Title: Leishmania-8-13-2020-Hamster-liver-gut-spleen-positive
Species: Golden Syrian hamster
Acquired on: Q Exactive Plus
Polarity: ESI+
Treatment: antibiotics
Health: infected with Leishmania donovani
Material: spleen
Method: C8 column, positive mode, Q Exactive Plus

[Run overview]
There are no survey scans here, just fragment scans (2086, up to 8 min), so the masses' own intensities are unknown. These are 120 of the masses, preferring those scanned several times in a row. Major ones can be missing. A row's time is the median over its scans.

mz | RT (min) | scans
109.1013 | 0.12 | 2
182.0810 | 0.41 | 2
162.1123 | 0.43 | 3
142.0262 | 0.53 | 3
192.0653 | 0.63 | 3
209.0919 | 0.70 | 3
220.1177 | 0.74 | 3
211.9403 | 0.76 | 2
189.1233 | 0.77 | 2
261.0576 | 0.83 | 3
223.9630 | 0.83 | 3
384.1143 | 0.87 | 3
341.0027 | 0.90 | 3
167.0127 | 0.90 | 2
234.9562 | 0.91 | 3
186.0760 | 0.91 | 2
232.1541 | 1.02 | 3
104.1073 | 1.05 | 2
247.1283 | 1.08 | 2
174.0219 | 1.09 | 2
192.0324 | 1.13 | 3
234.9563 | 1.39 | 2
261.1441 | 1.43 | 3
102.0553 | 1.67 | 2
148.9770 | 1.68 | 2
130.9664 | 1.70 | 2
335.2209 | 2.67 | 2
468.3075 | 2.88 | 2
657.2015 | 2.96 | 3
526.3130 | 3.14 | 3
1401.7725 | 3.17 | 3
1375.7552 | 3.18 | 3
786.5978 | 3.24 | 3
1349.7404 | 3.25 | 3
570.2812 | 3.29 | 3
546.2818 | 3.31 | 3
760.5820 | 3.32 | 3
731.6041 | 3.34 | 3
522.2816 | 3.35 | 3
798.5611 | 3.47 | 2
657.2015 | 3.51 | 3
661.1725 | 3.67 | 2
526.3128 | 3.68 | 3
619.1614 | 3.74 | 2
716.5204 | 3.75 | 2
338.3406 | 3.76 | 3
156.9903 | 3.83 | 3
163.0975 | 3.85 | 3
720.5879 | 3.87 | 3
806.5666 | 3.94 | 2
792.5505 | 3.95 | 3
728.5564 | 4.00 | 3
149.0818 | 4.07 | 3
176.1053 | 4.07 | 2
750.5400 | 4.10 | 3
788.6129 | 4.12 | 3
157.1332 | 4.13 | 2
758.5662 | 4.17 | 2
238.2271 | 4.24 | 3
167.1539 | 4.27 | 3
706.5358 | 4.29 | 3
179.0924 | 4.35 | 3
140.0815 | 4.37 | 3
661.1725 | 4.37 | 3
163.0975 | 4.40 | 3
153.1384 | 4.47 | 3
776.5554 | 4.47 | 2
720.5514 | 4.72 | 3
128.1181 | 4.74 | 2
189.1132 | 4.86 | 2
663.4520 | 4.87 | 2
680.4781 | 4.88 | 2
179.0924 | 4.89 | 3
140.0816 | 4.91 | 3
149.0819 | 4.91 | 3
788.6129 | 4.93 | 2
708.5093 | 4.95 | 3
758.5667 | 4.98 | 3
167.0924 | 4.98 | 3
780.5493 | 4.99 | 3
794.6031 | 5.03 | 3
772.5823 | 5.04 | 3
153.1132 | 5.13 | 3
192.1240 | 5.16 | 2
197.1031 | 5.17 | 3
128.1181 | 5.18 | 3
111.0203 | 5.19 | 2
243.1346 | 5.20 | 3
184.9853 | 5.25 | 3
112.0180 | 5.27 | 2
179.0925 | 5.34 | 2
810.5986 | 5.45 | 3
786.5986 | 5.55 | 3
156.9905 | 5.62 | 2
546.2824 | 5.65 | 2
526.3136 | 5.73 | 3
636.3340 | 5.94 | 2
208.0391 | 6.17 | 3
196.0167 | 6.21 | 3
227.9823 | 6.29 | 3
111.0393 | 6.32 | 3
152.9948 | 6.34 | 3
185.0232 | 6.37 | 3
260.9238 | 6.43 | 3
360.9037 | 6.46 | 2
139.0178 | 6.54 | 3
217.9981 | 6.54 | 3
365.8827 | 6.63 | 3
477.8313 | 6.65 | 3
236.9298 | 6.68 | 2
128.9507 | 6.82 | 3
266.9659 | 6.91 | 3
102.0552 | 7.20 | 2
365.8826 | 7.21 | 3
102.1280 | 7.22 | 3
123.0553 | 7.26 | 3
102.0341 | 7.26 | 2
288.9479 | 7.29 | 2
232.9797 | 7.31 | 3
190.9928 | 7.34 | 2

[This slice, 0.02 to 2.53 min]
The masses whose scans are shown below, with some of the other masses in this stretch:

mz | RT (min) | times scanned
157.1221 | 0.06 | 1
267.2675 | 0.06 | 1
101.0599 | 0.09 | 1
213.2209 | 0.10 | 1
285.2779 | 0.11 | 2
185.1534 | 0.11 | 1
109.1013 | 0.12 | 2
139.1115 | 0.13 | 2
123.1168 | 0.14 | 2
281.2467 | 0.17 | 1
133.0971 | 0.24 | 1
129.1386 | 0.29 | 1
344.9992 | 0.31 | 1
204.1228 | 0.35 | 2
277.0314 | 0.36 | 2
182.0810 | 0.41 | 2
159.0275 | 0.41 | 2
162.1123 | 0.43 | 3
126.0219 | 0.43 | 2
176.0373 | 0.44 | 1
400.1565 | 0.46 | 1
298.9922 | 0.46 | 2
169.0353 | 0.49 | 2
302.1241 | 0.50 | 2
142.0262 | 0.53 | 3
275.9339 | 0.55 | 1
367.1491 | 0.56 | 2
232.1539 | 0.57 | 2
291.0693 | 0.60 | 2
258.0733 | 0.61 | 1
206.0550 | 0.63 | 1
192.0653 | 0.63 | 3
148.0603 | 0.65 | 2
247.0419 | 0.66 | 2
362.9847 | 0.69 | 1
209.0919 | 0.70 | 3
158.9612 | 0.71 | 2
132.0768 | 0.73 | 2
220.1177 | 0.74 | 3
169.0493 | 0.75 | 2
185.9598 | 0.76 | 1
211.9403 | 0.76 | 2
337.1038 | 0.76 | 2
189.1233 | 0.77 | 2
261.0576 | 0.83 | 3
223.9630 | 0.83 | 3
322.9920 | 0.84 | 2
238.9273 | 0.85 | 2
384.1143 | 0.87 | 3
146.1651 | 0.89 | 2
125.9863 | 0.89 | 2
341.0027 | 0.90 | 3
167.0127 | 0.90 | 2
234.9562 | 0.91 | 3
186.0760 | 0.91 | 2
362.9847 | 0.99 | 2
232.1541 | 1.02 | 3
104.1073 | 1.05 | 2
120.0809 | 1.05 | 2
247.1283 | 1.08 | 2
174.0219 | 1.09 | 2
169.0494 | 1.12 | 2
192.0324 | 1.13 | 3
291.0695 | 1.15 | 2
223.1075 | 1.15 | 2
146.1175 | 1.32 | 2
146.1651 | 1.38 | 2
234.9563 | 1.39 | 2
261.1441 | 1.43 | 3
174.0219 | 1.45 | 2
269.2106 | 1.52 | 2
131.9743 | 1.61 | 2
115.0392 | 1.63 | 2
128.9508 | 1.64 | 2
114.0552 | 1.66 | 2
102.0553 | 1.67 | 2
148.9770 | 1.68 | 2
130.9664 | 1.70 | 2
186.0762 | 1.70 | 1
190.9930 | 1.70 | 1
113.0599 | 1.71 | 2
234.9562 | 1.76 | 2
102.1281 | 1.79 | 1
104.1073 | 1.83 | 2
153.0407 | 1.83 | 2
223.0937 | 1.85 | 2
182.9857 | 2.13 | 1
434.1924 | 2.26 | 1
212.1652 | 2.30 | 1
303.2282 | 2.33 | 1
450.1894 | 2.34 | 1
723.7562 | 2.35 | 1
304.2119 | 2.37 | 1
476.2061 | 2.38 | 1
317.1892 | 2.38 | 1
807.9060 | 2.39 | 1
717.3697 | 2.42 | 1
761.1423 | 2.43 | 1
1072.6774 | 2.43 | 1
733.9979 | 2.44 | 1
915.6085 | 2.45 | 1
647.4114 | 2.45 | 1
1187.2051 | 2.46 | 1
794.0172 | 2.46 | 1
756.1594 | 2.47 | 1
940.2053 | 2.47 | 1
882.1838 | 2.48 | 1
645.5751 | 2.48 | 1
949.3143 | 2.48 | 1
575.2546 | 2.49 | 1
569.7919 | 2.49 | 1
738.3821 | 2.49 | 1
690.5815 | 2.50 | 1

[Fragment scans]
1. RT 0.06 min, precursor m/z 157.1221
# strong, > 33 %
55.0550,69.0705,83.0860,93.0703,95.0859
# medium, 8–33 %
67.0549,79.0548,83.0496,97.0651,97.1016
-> Likely formula C9H16O2 ([M+H]+, ion C9H17O2+). Class: Lactones.
Peak formulas, by exact mass:
  55.0550 = C4H7+
  67.0549 = C5H7+
  69.0705 = C5H9+
  79.0548 = C6H7+
  83.0496 = C5H7O+
  83.0860 = C6H11+
  93.0703 = C7H9+
  95.0859 = C7H11+
  97.0651 = C6H9O+
  97.1016 = C7H13+
Ranked candidates for C9H16O2 [M+H]+:
  Hept-trans-2-en-1-yl acetate, CCCCC=CCOC(C)=O: 7%
  hex-2-en-1-yl propanoate, CCCC=CCOC(=O)CC: 6%
  Delta-nonalactone, CCCCC1CCCC(=O)O1: 4%
  Allyl hexanoate, C=CCOC(=O)CCCCC: 3%
  not listed: 80%

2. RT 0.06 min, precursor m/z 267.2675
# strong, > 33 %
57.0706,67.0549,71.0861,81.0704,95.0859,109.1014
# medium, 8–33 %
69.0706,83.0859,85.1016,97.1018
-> The ion is C18H35O+. Class: Fatty Acyls.
Peak formulas, by exact mass:
  57.0706 = C4H9+
  67.0549 = C5H7+
  69.0706 = C5H9+
  71.0861 = C5H11+
  81.0704 = C6H9+
  83.0859 = C6H11+
  85.1016 = C6H13+
  95.0859 = C7H11+
  97.1018 = C7H13+
  109.1014 = C8H13+

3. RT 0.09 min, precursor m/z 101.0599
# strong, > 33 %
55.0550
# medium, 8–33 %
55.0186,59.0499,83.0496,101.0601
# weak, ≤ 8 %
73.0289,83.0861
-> Likely formula C5H8O2 ([M+H]+, ion C5H9O2+). Class: Lactones.
Peak formulas, by exact mass:
  55.0186 = C3H3O+
  55.0550 = C4H7+
  59.0499 = C3H7O+
  73.0289 = C3H5O2+
  83.0496 = C5H7O+
  101.0601 = C5H9O2+ (precursor)
Ranked candidates for C5H8O2 [M+H]+:
  5-valerolactone, O=C1CCCCO1: 48%
  pent-2-enoic acid, CCC=CC(=O)O: 9%
  4-ethyloxetan-2-one, CCC1CC(=O)O1: 5%
  not listed: 38%

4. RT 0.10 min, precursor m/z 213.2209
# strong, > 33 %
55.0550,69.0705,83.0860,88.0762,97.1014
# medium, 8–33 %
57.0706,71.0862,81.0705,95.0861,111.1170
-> Likely formula C14H28O ([M+H]+, ion C14H29O+). Class: Fatty Acyls.
Peak formulas, by exact mass:
  55.0550 = C4H7+
  57.0706 = C4H9+
  69.0705 = C5H9+
  71.0862 = C5H11+
  81.0705 = C6H9+
  83.0860 = C6H11+
  95.0861 = C7H11+
  97.1014 = C7H13+
  111.1170 = C8H15+

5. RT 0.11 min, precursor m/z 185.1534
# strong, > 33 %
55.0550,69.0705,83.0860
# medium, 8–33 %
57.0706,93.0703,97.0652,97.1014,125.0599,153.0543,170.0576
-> Likely formula C11H20O2 ([M+H]+, ion C11H21O2+).
Peak formulas, by exact mass:
  55.0550 = C4H7+
  57.0706 = C4H9+
  69.0705 = C5H9+
  83.0860 = C6H11+
  93.0703 = C7H9+
  97.0652 = C6H9O+
  97.1014 = C7H13+
Ranked candidates for C11H20O2 [M+H]+:
  3,7-dimethyloct-6-en-1-yl formate, CC(C)=CCCC(C)CCOC=O: 13%
  not listed: 87%

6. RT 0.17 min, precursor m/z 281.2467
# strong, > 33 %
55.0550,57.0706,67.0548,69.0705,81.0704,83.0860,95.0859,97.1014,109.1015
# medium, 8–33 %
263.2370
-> The ion is C18H33O2+. Class: Fatty Acyls.
Peak formulas, by exact mass:
  55.0550 = C4H7+
  57.0706 = C4H9+
  67.0548 = C5H7+
  69.0705 = C5H9+
  81.0704 = C6H9+
  83.0860 = C6H11+
  95.0859 = C7H11+
  97.1014 = C7H13+
  109.1015 = C8H13+
  263.2370 = C18H31O+

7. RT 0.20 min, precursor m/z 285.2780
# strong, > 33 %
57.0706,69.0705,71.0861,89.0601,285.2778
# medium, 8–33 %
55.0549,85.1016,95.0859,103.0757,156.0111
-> [M+H]+ of C18H36O2; a weak lead is stearic acid, CCCCCCCCCCCCCCCCCC(=O)O or something close to it. Class: Fatty Acyls.
Peak formulas, by exact mass:
  55.0549 = C4H7+
  57.0706 = C4H9+
  69.0705 = C5H9+
  71.0861 = C5H11+
  85.1016 = C6H13+
  95.0859 = C7H11+
  103.0757 = C5H11O2+
  285.2778 = C18H37O2+ (precursor)

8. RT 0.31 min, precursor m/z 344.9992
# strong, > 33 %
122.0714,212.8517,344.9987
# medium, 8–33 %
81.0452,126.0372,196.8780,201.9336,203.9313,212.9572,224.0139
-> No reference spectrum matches. Formula: undetermined. Precursor loses C5H8O4 to 212.9572. Low-mass fragments fit 122.0714 C6H8N3+, 81.0452 C4H5N2+.

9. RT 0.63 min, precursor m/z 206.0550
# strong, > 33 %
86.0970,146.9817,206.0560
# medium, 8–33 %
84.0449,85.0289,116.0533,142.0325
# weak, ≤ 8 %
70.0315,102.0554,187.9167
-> The ion is C5H14NNaO4P+. This ion alone may not settle the call.
Peak formulas, by exact mass:
  84.0449 = C4H6NO+
  86.0970 = C5H12N+
  146.9817 = C2H5NaO4P+
  206.0560 = C5H14NNaO4P+ (precursor)

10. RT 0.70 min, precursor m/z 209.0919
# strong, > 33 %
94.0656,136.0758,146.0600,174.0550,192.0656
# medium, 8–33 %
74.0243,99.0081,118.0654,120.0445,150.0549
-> [M+H]+ of Kynurenine (C10H12N2O3); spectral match. Nc1ccccc1C(=O)CC(N)C(=O)O. (Organic oxygen compounds > Organooxygen compounds).
Peak formulas, by exact mass:
  74.0243 = C2H4NO2+
  94.0656 = C6H8N+ (*c1ccccc1N)
  99.0081 = C4H3O3+
  118.0654 = C8H8N+
  120.0445 = C7H6NO+ (*C(=O)c1ccccc1N)
  136.0758 = C8H10NO+ (*CC(=O)c1ccccc1N)
  146.0600 = C9H8NO+
  150.0549 = C8H8NO2+
  174.0550 = C10H8NO2+
  192.0656 = C10H10NO3+

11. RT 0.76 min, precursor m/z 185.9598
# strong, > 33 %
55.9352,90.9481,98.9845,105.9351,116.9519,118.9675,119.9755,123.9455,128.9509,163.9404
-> Reads as inorganic or metal-containing ion.

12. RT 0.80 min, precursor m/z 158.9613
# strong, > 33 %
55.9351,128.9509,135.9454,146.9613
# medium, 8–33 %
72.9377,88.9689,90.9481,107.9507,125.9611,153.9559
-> Reads as salt cluster ion.

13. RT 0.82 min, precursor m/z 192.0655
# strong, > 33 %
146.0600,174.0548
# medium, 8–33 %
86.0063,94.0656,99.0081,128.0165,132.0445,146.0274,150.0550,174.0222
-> Elutes with scan 10, and together they fit one molecule, C10H12N2O3, as [M+H]+ there and [M+H-NH3]+ here. So this ion is probably C10H10NO3+.
Peak formulas, by exact mass:
  94.0656 = C6H8N+
  99.0081 = C4H3O3+
  132.0445 = C8H6NO+
  146.0600 = C9H8NO+
  150.0550 = C8H8NO2+
  174.0548 = C10H8NO2+
Ranked candidates for C10H9NO3 [M+H]+:
  4-anilino-4-oxobut-2-enoic acid, O=C(O)C=CC(=O)Nc1ccccc1: 38%
  not listed: 62%

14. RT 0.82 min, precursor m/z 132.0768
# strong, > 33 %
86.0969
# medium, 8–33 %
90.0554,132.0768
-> The ion is C4H10N3O2+. Some main peaks are unassigned, so the spectrum may be mixed.

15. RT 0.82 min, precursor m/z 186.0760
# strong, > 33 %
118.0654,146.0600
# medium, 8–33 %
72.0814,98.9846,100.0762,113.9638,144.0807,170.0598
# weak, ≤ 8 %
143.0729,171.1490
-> The ion is C8H12NO4+. A better scan would help confirm this. Some main peaks are unassigned, so the spectrum may be mixed.

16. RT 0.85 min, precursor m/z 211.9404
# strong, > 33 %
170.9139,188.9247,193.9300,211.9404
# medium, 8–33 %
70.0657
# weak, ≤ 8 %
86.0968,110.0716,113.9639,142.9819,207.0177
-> Reads as inorganic or metal-containing ion.

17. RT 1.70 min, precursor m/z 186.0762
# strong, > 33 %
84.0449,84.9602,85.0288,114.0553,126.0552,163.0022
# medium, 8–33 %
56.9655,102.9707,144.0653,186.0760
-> The ion is C8H12NO4+. This ion alone may not settle the call. Some main peaks are unassigned, so the spectrum may be mixed.

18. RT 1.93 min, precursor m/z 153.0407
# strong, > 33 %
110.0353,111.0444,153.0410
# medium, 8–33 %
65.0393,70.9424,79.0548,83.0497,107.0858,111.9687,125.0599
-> Likely formula C5H4N4O2 ([M+H]+, ion C5H5N4O2+).

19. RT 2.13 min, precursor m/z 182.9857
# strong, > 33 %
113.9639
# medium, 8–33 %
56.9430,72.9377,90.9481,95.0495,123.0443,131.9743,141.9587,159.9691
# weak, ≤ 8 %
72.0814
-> Reads as inorganic or metal-containing ion.

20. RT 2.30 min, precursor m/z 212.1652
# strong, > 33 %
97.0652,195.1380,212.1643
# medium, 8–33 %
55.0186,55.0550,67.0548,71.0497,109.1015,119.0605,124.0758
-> The ion is C12H22NO2+.
Peak formulas, by exact mass:
  55.0186 = C3H3O+
  55.0550 = C4H7+
  67.0548 = C5H7+
  71.0497 = C4H7O+
  97.0652 = C6H9O+
  109.1015 = C8H13+
  124.0758 = C7H10NO+
  195.1380 = C12H19O2+
  212.1643 = C12H22NO2+ (precursor)

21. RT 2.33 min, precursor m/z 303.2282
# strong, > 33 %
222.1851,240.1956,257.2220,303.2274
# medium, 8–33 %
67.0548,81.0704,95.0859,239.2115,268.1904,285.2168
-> Tentative composition C15H31N2O4+.
Peak formulas, by exact mass:
  67.0548 = C5H7+
  81.0704 = C6H9+
  95.0859 = C7H11+
  222.1851 = C14H24NO+
  239.2115 = C14H27N2O+
  240.1956 = C14H26NO2+
  257.2220 = C14H29N2O2+
  268.1904 = C15H26NO3+
  285.2168 = C15H29N2O3+
  303.2274 = C15H31N2O4+ (precursor)

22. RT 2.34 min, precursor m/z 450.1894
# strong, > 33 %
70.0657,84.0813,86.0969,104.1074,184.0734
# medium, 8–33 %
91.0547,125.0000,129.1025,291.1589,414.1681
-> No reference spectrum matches. Formula: undetermined. Low-mass fragments fit 104.1074 C5H14NO+, 91.0547 C7H7+, 86.0969 C5H12N+, 84.0813 C5H10N+, 70.0657 C4H8N+. Possible markers: 104.1074 (choline), 84.0813 (lysine or pipecolate immonium), 70.0657 (proline immonium).

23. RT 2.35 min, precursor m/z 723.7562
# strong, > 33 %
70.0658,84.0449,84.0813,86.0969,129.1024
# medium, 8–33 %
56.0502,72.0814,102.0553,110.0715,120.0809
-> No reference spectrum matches. Formula: undetermined. Low-mass fragments fit 120.0809 C8H10N+, 110.0715 C5H8N3+, 102.0553 C4H8NO2+, 86.0969 C5H12N+, 84.0813 C5H10N+, 84.0449 C4H6NO+, 72.0814 C4H10N+, 70.0658 C4H8N+, 56.0502 C3H6N+. Possible markers: 120.0809 (phenylalanine immonium), 110.0715 (histidine immonium), 86.0969 (leucine or isoleucine immonium).

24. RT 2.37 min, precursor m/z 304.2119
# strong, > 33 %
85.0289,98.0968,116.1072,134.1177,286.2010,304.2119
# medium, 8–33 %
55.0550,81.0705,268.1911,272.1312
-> Likely formula C15H29NO5 ([M+H]+, ion C15H30NO5+). Class: Fatty Acyls.
Peak formulas, by exact mass:
  55.0550 = C4H7+
  81.0705 = C6H9+
  85.0289 = C4H5O2+
  98.0968 = C6H12N+
  116.1072 = C6H14NO+
  134.1177 = C6H16NO2+
  268.1911 = C15H26NO3+
  286.2010 = C15H28NO4+
  304.2119 = C15H30NO5+ (precursor)
Ranked candidates for C15H29NO5 [M+H]+:
  CC(O)CN(CC(C)O)C(=O)CCCCCCCC(=O)O (in silico): 21%
  not listed: 79%

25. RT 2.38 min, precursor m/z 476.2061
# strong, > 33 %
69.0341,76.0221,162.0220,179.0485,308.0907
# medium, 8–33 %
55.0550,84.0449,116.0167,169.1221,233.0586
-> Tentative composition C20H34N3O8S+. Class: Carboxylic acids and derivatives.
Peak formulas, by exact mass:
  55.0550 = C4H7+
  69.0341 = C4H5O+
  76.0221 = C2H6NS+
  84.0449 = C4H6NO+
  116.0167 = C4H6NOS+
  162.0220 = C5H8NO3S+
  169.1221 = C10H17O2+
  179.0485 = C5H11N2O3S+
  308.0907 = C10H18N3O6S+
Ranked candidates for C20H33N3O8S [M+H]+:
  CCCCCC1OC1C(CC=O)SCC(NC(=O)CCC(N)C(=O)O)C(=O)NCC(=O)O (in silico): 7%
  CCCCCC(O)C(C=CC=O)SCC(NC(=O)CCC(N)C(=O)O)C(=O)NCC(=O)O (in silico): 4%
  not listed: 89%

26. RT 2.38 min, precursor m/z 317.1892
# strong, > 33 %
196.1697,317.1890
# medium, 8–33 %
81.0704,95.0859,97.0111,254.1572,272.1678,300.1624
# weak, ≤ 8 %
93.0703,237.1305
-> Tentative composition C15H29N2O3S+.
Peak formulas, by exact mass:
  81.0704 = C6H9+
  93.0703 = C7H9+
  95.0859 = C7H11+
  97.0111 = C5H5S+
  196.1697 = C12H22NO+
  237.1305 = C14H21OS+
  254.1572 = C14H24NOS+
  272.1678 = C14H26NO2S+
  300.1624 = C15H26NO3S+
  317.1890 = C15H29N2O3S+ (precursor)

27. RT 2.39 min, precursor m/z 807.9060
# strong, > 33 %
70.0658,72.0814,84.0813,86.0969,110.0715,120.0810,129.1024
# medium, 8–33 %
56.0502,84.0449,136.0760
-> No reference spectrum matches. Formula: undetermined. Low-mass fragments fit 120.0810 C8H10N+, 110.0715 C5H8N3+, 86.0969 C5H12N+, 84.0813 C5H10N+, 84.0449 C4H6NO+, 72.0814 C4H10N+, 70.0658 C4H8N+, 56.0502 C3H6N+. Possible markers: 120.0810 (phenylalanine immonium), 110.0715 (histidine immonium), 86.0969 (leucine or isoleucine immonium).

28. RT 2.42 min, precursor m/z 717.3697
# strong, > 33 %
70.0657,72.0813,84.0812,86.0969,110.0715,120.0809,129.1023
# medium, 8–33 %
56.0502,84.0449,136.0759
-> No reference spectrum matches. Formula: undetermined. Low-mass fragments fit 120.0809 C8H10N+, 110.0715 C5H8N3+, 86.0969 C5H12N+, 84.0812 C5H10N+, 84.0449 C4H6NO+, 72.0813 C4H10N+, 70.0657 C4H8N+, 56.0502 C3H6N+. Possible markers: 120.0809 (phenylalanine immonium), 110.0715 (histidine immonium), 86.0969 (leucine or isoleucine immonium).

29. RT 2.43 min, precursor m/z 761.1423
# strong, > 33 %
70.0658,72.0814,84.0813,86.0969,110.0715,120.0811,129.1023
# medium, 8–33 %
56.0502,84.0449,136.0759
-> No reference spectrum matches. Formula: undetermined. Low-mass fragments fit 120.0811 C8H10N+, 110.0715 C5H8N3+, 86.0969 C5H12N+, 84.0813 C5H10N+, 84.0449 C4H6NO+, 72.0814 C4H10N+, 70.0658 C4H8N+, 56.0502 C3H6N+. Possible markers: 120.0811 (phenylalanine immonium), 110.0715 (histidine immonium), 86.0969 (leucine or isoleucine immonium).

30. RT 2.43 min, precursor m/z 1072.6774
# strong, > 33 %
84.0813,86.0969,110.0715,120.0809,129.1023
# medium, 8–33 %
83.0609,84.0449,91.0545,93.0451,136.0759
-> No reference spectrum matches. Formula: undetermined. Low-mass fragments fit 120.0809 C8H10N+, 110.0715 C5H8N3+, 93.0451 C5H5N2+, 91.0545 C7H7+, 86.0969 C5H12N+, 84.0813 C5H10N+, 84.0449 C4H6NO+, 83.0609 C4H7N2+. Possible markers: 120.0809 (phenylalanine immonium), 110.0715 (histidine immonium), 86.0969 (leucine or isoleucine immonium).

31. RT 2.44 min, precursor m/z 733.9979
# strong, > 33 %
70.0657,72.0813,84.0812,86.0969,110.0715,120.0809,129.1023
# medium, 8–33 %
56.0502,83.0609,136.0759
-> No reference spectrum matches. Formula: undetermined. Low-mass fragments fit 120.0809 C8H10N+, 110.0715 C5H8N3+, 86.0969 C5H12N+, 84.0812 C5H10N+, 83.0609 C4H7N2+, 72.0813 C4H10N+, 70.0657 C4H8N+, 56.0502 C3H6N+. Possible markers: 120.0809 (phenylalanine immonium), 110.0715 (histidine immonium), 86.0969 (leucine or isoleucine immonium).

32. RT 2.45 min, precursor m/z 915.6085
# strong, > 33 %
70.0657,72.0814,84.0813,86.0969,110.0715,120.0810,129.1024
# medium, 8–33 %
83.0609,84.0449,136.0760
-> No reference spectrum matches. Formula: undetermined. Low-mass fragments fit 120.0810 C8H10N+, 110.0715 C5H8N3+, 86.0969 C5H12N+, 84.0813 C5H10N+, 84.0449 C4H6NO+, 83.0609 C4H7N2+, 72.0814 C4H10N+, 70.0657 C4H8N+. Possible markers: 120.0810 (phenylalanine immonium), 110.0715 (histidine immonium), 86.0969 (leucine or isoleucine immonium).

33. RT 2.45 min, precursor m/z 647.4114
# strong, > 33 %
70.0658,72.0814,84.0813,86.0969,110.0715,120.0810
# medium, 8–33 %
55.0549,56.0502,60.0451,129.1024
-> Tentative composition C33H55N6O7+.
Peak formulas, by exact mass:
  55.0549 = C4H7+
  56.0502 = C3H6N+
  60.0451 = C2H6NO+
  70.0658 = C4H8N+
  72.0814 = C4H10N+
  84.0813 = C5H10N+
  86.0969 = C5H12N+
  110.0715 = C5H8N3+
  120.0810 = C8H10N+
  129.1024 = C6H13N2O+

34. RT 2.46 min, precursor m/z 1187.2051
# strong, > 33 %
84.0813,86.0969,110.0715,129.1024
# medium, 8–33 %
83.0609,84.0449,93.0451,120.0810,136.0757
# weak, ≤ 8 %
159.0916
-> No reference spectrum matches. Formula: undetermined. Low-mass fragments fit 159.0916 C10H11N2+, 120.0810 C8H10N+, 110.0715 C5H8N3+, 93.0451 C5H5N2+, 86.0969 C5H12N+, 84.0813 C5H10N+, 84.0449 C4H6NO+, 83.0609 C4H7N2+. Possible markers: 120.0810 (phenylalanine immonium), 110.0715 (histidine immonium), 86.0969 (leucine or isoleucine immonium).

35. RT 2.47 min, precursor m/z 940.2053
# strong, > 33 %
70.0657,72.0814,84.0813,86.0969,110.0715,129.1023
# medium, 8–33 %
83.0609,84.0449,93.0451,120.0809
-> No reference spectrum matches. Formula: undetermined. Low-mass fragments fit 120.0809 C8H10N+, 110.0715 C5H8N3+, 93.0451 C5H5N2+, 86.0969 C5H12N+, 84.0813 C5H10N+, 84.0449 C4H6NO+, 83.0609 C4H7N2+, 72.0814 C4H10N+, 70.0657 C4H8N+. Possible markers: 120.0809 (phenylalanine immonium), 110.0715 (histidine immonium), 86.0969 (leucine or isoleucine immonium).

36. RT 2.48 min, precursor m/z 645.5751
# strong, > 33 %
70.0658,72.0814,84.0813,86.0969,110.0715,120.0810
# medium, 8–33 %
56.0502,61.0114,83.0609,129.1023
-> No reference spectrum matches. Formula: undetermined. Low-mass fragments fit 120.0810 C8H10N+, 110.0715 C5H8N3+, 86.0969 C5H12N+, 84.0813 C5H10N+, 83.0609 C4H7N2+, 72.0814 C4H10N+, 70.0658 C4H8N+, 56.0502 C3H6N+. Possible markers: 120.0810 (phenylalanine immonium), 110.0715 (histidine immonium), 86.0969 (leucine or isoleucine immonium).

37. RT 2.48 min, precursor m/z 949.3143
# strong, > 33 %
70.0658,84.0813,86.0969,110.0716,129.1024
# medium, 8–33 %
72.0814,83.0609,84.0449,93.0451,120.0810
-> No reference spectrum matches. Formula: undetermined. Low-mass fragments fit 120.0810 C8H10N+, 110.0716 C5H8N3+, 93.0451 C5H5N2+, 86.0969 C5H12N+, 84.0813 C5H10N+, 84.0449 C4H6NO+, 83.0609 C4H7N2+, 72.0814 C4H10N+, 70.0658 C4H8N+. Possible markers: 120.0810 (phenylalanine immonium), 110.0716 (histidine immonium), 86.0969 (leucine or isoleucine immonium).

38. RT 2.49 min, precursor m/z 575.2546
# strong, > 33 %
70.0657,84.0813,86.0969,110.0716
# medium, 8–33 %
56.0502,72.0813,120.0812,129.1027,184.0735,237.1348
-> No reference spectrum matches. Formula: undetermined. Low-mass fragments fit 129.1027 C6H13N2O+, 120.0812 C8H10N+, 86.0969 C5H12N+, 84.0813 C5H10N+, 72.0813 C4H10N+, 70.0657 C4H8N+, 56.0502 C3H6N+. Possible markers: 120.0812 (phenylalanine immonium), 84.0813 (lysine or pipecolate immonium), 70.0657 (proline immonium).

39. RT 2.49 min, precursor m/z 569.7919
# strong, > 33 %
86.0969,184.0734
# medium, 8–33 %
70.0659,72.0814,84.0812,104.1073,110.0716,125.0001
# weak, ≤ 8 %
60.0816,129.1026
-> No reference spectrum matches. Formula: undetermined. Low-mass fragments fit 104.1073 C5H14NO+, 86.0969 C5H12N+, 84.0812 C5H10N+, 72.0814 C4H10N+, 70.0659 C4H8N+, 60.0816 C3H10N+. Possible markers: 104.1073 (choline).

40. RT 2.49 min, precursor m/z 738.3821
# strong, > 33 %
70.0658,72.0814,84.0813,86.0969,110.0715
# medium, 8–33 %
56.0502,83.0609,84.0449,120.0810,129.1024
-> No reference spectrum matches. Formula: undetermined. Low-mass fragments fit 120.0810 C8H10N+, 110.0715 C5H8N3+, 86.0969 C5H12N+, 84.0813 C5H10N+, 84.0449 C4H6NO+, 83.0609 C4H7N2+, 72.0814 C4H10N+, 70.0658 C4H8N+, 56.0502 C3H6N+. Possible markers: 120.0810 (phenylalanine immonium), 110.0715 (histidine immonium), 86.0969 (leucine or isoleucine immonium).

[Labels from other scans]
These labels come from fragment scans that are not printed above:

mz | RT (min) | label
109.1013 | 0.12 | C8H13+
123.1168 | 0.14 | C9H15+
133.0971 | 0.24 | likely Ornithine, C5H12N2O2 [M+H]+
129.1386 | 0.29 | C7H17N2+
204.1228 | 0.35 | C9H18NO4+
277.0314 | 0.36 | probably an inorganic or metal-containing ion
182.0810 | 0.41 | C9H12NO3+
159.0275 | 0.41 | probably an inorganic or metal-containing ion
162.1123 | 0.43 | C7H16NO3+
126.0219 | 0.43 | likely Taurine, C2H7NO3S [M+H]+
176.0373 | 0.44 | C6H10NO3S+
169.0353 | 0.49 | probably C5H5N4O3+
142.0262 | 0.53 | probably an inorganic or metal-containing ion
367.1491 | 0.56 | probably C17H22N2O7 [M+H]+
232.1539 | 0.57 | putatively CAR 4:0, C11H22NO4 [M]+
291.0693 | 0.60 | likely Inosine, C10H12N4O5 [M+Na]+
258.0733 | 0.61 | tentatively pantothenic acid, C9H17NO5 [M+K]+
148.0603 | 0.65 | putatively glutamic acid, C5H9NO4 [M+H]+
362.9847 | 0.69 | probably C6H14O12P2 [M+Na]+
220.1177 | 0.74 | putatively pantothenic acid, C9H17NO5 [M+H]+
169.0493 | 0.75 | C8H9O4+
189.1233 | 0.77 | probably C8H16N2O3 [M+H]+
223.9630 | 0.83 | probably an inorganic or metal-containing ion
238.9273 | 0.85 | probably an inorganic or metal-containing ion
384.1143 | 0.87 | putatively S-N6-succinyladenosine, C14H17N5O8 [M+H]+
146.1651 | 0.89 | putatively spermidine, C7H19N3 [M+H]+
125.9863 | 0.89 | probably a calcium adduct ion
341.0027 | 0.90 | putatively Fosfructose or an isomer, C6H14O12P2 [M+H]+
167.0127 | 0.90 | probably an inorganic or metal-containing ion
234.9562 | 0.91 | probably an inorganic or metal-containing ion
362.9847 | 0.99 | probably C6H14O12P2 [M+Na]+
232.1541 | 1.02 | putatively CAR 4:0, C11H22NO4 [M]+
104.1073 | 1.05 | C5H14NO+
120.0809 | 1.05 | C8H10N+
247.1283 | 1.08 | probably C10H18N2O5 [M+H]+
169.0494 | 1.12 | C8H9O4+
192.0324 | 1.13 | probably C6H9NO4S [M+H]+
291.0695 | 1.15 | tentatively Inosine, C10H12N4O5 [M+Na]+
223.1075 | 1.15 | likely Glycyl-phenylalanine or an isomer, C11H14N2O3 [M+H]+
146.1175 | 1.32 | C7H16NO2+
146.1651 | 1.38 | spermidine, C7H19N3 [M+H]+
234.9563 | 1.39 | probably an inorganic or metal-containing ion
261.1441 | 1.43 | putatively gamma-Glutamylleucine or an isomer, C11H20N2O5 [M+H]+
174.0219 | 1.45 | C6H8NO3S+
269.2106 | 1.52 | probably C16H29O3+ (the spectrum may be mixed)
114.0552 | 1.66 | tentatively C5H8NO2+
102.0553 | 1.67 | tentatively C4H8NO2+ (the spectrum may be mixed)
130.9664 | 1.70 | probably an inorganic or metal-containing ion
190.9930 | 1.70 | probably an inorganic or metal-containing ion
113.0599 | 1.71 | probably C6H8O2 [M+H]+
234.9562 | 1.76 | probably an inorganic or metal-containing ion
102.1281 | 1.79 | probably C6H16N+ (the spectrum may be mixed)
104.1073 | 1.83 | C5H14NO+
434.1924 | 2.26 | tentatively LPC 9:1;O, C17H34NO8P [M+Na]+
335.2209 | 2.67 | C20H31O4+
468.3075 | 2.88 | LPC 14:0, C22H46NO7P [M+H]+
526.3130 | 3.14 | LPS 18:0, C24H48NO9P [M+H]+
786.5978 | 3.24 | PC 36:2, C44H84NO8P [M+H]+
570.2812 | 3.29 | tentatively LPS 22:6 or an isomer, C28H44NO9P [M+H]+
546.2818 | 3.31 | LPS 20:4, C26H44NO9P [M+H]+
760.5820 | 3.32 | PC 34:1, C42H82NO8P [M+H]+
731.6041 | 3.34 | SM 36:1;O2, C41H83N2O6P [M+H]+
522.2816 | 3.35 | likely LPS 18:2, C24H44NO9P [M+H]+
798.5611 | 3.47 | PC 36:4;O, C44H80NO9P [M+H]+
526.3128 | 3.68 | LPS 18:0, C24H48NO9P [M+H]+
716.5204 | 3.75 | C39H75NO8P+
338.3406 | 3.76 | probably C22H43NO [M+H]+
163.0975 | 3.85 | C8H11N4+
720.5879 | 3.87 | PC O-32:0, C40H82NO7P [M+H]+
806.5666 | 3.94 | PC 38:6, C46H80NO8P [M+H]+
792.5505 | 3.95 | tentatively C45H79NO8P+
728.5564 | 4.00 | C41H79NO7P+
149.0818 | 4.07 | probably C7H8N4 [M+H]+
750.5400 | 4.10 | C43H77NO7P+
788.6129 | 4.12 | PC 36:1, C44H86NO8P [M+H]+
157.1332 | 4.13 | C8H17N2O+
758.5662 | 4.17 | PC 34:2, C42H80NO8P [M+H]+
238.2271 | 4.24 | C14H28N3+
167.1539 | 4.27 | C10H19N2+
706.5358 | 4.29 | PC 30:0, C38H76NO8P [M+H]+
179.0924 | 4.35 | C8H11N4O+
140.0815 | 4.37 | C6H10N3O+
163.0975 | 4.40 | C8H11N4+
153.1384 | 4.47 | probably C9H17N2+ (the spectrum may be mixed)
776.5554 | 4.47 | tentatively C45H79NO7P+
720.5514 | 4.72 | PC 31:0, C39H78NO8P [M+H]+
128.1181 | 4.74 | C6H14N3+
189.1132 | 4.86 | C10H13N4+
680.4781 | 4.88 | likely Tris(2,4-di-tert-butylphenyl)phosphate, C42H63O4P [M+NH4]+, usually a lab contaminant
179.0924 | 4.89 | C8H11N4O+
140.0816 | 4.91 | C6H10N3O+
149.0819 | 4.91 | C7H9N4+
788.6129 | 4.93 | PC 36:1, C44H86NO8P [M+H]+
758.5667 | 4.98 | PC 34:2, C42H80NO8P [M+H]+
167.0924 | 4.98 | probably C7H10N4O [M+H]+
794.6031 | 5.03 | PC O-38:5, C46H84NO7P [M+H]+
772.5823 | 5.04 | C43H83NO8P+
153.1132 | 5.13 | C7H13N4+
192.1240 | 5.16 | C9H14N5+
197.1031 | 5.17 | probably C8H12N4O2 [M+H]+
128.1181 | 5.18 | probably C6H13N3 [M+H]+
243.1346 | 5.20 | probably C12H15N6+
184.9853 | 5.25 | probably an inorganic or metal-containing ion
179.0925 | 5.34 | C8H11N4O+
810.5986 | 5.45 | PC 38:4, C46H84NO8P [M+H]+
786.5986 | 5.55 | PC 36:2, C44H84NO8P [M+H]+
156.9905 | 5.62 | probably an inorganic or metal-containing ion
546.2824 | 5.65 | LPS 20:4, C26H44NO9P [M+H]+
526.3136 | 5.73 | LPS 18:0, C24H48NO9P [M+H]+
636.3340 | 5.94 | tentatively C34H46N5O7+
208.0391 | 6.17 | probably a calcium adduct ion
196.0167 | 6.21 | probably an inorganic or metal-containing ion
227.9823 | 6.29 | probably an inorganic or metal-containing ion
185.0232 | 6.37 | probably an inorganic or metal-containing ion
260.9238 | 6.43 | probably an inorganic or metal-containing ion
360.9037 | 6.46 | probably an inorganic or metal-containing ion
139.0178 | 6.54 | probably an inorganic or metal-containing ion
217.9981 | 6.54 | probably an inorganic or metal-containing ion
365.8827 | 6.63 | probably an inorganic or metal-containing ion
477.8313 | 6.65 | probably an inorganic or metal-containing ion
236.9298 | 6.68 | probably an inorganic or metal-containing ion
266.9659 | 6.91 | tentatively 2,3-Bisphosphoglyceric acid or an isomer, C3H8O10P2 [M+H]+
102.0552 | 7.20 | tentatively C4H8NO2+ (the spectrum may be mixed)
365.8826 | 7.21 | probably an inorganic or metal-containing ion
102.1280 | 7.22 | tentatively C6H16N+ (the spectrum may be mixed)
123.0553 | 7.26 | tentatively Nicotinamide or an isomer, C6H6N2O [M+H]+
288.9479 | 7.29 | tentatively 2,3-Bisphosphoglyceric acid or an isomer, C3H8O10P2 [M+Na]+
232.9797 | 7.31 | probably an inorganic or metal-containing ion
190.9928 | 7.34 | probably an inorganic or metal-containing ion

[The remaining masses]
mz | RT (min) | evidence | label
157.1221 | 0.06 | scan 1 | probably C9H16O2 [M+H]+
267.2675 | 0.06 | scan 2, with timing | probably [M+H-H2O]+ of the molecule that gives 285.2779 (tentatively stearic acid or an isomer)
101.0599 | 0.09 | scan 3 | probably C5H8O2 [M+H]+
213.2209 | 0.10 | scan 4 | probably C14H28O [M+H]+
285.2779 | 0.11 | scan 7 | tentatively stearic acid or an isomer, C18H36O2 [M+H]+
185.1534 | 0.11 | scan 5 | probably C11H20O2 [M+H]+
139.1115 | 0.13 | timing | probably [M+H-H2O]+ of the molecule that gives 157.1221 (C9H16O2)
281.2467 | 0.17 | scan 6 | C18H33O2+
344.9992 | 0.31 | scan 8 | unassigned
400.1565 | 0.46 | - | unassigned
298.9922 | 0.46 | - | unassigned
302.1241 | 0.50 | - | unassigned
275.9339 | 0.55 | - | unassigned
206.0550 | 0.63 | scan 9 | probably C5H14NNaO4P+
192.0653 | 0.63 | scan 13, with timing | probably [M+H-NH3]+ of the molecule that gives 209.0919 (putatively Kynurenine)
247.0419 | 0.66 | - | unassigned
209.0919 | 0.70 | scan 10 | putatively Kynurenine, C10H12N2O3 [M+H]+
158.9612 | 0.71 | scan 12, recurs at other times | probably a salt cluster ion (perhaps background, or a peak's tail)
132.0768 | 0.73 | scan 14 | probably C4H10N3O2+ (the spectrum may be mixed)
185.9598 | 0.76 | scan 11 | probably an inorganic or metal-containing ion
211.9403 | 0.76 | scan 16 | probably an inorganic or metal-containing ion
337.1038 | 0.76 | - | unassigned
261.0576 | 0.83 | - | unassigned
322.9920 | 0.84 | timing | probably [M+H-H2O]+ of the molecule that gives 341.0027 (putatively Fosfructose or an isomer)
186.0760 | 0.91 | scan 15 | probably C8H12NO4+ (the spectrum may be mixed)
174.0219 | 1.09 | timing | probably [M+H-H2O]+ of the molecule that gives 192.0324 (C6H9NO4S)
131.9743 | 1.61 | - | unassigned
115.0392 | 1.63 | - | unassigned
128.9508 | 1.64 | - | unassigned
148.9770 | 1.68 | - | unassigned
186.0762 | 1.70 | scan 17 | probably C8H12NO4+ (the spectrum may be mixed)
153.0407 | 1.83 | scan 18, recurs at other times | probably C5H4N4O2 [M+H]+ (perhaps background, or a peak's tail)
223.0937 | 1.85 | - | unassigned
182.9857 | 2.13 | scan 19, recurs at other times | probably an inorganic or metal-containing ion (perhaps background, or a peak's tail)
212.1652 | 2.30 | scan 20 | C12H22NO2+
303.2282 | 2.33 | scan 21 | tentatively C15H31N2O4+
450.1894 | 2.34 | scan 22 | unassigned
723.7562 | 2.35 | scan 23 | unassigned
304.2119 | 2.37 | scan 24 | probably C15H29NO5 [M+H]+
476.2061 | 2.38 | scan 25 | tentatively C20H34N3O8S+
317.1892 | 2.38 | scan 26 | tentatively C15H29N2O3S+
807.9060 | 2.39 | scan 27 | unassigned
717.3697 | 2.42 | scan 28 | unassigned
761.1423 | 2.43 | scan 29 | unassigned
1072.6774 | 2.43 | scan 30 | unassigned
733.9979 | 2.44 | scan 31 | unassigned
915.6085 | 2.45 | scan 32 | unassigned
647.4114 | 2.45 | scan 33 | tentatively C33H55N6O7+
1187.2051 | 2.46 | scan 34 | unassigned
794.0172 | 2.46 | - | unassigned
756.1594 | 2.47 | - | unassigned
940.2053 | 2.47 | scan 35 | unassigned
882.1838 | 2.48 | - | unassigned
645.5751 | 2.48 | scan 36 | unassigned
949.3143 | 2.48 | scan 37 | unassigned
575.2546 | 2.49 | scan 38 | unassigned
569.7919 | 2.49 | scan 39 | unassigned
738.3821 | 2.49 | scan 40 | unassigned
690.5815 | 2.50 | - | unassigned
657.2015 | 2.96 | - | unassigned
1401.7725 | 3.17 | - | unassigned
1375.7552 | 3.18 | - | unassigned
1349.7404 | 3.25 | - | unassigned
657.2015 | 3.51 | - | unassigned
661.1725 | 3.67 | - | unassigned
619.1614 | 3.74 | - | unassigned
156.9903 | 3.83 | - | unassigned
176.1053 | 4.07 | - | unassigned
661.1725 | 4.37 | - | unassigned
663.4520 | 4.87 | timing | probably [M+H]+ of the molecule that gives 680.4781 (likely Tris(2,4-di-tert-butylphenyl)phosphate), usually a lab contaminant
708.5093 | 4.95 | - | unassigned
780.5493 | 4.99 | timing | probably [M+Na]+ of the molecule that gives 758.5667 (PC 34:2)
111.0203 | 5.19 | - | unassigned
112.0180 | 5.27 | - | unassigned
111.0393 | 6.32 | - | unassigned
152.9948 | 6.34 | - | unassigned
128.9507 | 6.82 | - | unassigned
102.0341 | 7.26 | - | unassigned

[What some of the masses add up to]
- At 0.06 min, 2 masses probably come from one molecule, C9H16O2: 157.1221 [M+H]+ and 139.1115 [M+H-H2O]+.
- At 0.11 min, 2 masses probably come from one molecule, tentatively stearic acid or an isomer (C18H36O2): 285.2779 [M+H]+ and 267.2675 [M+H-H2O]+.
- At 0.70 min, 2 masses probably come from one molecule, putatively Kynurenine (C10H12N2O3): 209.0919 [M+H]+ and 192.0653 [M+H-NH3]+.
- At 0.90 min, 2 masses probably come from one molecule, putatively Fosfructose or an isomer (C6H14O12P2): 341.0027 [M+H]+ and 322.9920 [M+H-H2O]+.
- At 1.13 min, 2 masses probably come from one molecule, C6H9NO4S: 192.0324 [M+H]+ and 174.0219 [M+H-H2O]+.
- At 4.88 min, 2 masses probably come from one molecule, likely Tris(2,4-di-tert-butylphenyl)phosphate (C42H63O4P), usually a lab contaminant: 680.4781 [M+NH4]+ and 663.4520 [M+H]+.
- At 4.98 min, 2 masses probably come from one molecule, PC 34:2 (C42H80NO8P): 758.5667 [M+H]+ and 780.5493 [M+Na]+.